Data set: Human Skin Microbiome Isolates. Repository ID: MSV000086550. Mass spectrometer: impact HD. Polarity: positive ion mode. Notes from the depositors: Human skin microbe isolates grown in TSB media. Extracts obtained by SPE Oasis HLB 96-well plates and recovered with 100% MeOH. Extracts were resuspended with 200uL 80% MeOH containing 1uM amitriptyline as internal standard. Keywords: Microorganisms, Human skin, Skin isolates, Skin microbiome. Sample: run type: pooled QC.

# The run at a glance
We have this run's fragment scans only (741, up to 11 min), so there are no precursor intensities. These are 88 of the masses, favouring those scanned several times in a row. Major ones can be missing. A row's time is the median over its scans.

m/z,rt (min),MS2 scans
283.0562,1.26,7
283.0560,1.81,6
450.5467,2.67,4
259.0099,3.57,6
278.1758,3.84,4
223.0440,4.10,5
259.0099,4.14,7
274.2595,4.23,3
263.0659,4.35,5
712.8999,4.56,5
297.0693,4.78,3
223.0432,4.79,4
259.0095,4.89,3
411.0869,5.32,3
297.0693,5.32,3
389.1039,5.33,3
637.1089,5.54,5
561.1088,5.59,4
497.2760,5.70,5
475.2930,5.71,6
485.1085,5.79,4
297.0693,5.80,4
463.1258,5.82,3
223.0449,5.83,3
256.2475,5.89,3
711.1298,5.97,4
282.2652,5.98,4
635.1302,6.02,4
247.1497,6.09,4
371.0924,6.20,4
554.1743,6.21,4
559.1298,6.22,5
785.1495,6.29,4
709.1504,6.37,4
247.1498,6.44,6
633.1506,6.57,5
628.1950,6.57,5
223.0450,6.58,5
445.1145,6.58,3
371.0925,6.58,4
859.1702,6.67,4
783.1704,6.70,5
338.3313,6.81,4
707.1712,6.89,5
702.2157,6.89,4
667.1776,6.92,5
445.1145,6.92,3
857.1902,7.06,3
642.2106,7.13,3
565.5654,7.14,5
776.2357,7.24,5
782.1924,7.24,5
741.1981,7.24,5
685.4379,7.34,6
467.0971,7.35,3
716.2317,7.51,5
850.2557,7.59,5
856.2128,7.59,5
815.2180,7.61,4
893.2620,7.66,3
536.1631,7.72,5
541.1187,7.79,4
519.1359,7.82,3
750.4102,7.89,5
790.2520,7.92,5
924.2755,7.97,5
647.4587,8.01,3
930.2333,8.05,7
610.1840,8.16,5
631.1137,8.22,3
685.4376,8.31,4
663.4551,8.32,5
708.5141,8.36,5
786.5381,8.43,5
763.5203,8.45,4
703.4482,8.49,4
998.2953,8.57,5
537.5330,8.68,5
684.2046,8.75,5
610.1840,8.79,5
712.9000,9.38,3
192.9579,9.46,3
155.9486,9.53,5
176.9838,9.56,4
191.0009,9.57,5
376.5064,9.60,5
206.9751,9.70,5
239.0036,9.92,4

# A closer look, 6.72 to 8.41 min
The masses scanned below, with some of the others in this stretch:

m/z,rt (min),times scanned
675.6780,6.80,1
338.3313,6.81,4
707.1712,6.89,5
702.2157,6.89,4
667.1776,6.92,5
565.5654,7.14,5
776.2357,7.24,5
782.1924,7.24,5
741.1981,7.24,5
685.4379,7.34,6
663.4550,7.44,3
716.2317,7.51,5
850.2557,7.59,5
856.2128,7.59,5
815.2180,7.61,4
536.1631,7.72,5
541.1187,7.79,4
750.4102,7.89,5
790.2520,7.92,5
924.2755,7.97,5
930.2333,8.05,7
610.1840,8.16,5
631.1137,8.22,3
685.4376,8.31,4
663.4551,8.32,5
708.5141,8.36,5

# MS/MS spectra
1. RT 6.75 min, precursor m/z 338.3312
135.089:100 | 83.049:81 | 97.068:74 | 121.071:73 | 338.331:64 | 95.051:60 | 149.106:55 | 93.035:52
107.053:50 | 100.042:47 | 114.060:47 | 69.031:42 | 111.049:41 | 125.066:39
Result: Fragments with one fitting formula: 83.049 C5H7O+.

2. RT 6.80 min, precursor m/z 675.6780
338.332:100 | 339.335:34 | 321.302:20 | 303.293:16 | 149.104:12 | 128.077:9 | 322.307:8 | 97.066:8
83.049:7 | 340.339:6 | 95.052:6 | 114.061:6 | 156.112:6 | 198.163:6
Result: Fragments with one fitting formula: 83.049 C5H7O+.

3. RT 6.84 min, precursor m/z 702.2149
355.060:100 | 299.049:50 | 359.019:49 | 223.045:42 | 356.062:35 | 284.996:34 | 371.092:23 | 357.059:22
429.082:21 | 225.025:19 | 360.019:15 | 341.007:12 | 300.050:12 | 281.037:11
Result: Candidate ion formulas, none certain: C32H36N3O15+ 0.14.

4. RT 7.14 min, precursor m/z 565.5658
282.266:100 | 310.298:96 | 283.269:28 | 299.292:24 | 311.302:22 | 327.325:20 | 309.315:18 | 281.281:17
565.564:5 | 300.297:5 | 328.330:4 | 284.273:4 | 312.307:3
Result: Candidate ion formulas, none certain: C36H73N2O2+ 0.11.

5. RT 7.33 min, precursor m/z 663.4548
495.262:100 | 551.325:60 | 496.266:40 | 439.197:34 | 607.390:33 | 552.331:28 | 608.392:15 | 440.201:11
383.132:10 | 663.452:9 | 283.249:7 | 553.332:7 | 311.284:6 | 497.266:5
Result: Ion formula C42H64O4P+; adduct and structure open. This scan alone may not settle the call.

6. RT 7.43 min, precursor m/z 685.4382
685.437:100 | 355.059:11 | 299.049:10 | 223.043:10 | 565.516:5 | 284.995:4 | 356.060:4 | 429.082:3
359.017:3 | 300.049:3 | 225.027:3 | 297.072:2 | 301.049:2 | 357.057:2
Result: Best ion formula, uncertain: C42H63NaO4P+. This ion alone may not settle the call.

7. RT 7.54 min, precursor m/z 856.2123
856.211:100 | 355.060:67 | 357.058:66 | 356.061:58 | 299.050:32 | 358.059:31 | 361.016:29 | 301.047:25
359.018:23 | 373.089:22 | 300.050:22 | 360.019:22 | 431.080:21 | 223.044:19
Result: Best ion formula, uncertain: C42H40NaO18+. What was isolated is the M+1 isotope of that ion. Confidence 0.83.

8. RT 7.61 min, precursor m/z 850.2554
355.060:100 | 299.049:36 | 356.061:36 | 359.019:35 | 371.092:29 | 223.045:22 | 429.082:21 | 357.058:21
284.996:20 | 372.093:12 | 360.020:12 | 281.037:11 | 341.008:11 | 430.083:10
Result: Best ion formula, uncertain: C42H44NO18+. This ion alone may not settle the call. Confidence 0.78.
Annotated peaks: 223.045 = C7H11O8+ | 284.996 = C6H7NO12+• | 371.092 = C23H15O5+ | 429.082 = C21H17O10+

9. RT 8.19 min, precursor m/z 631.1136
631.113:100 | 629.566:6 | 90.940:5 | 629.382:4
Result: Reads as inorganic or metal-containing ion. This scan alone may not settle the call. Confidence 0.78.

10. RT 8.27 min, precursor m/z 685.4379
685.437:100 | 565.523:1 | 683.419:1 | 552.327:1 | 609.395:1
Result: Ion formula C42H63NaO4P+; adduct and structure open. This ion alone may not settle the call.

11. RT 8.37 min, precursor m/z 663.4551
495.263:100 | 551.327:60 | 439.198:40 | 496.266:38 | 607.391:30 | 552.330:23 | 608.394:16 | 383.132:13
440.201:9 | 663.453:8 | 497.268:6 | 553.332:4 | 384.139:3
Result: Level 2: Tris(2,4-di-tert-butylphenyl)phosphate | C42H63O4P | [M+H]+ | CC(C)(C)c1ccc(OP(=O)(Oc2ccc(C(C)(C)C)cc2C(C)(C)C)Oc2ccc(C(C)(C)C)cc2C(C)(C)C)c(C(C)(C)C)c1 Isomers are not excluded.
Annotated peaks: 551.327 = C34H48O4P+ | 607.391 = C38H56O4P+ (C4H8 lost) | 663.453 = C42H64O4P+ precursor

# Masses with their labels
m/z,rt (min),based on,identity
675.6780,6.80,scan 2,unknown
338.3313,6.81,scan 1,unknown
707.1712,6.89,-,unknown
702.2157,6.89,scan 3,unknown
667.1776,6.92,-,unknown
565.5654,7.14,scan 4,unknown
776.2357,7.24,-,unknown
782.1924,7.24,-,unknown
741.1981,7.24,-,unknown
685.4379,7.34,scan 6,tentatively C42H63NaO4P+
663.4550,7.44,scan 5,probably C42H64O4P+
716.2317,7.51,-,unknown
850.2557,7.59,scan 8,tentatively C42H44NO18+
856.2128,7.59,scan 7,perhaps an isotope peak of C42H40NaO18+
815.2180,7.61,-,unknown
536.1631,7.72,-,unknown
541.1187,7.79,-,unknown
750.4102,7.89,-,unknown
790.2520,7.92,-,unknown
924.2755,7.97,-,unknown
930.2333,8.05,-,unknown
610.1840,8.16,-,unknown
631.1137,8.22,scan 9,probably an inorganic or metal-containing ion
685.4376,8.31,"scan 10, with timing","probably [M+Na]+ of the molecule that gives 663.4551 (putatively Tris(2,4-di-tert-butylphenyl)phosphate), usually a lab contaminant"
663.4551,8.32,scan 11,"putatively Tris(2,4-di-tert-butylphenyl)phosphate, C42H63O4P [M+H]+, usually a lab contaminant"
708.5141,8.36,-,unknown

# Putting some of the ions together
- At 8.32 min, 2 masses probably come from one molecule, putatively Tris(2,4-di-tert-butylphenyl)phosphate (C42H63O4P), usually a lab contaminant: 663.4551 [M+H]+ and 685.4376 [M+Na]+.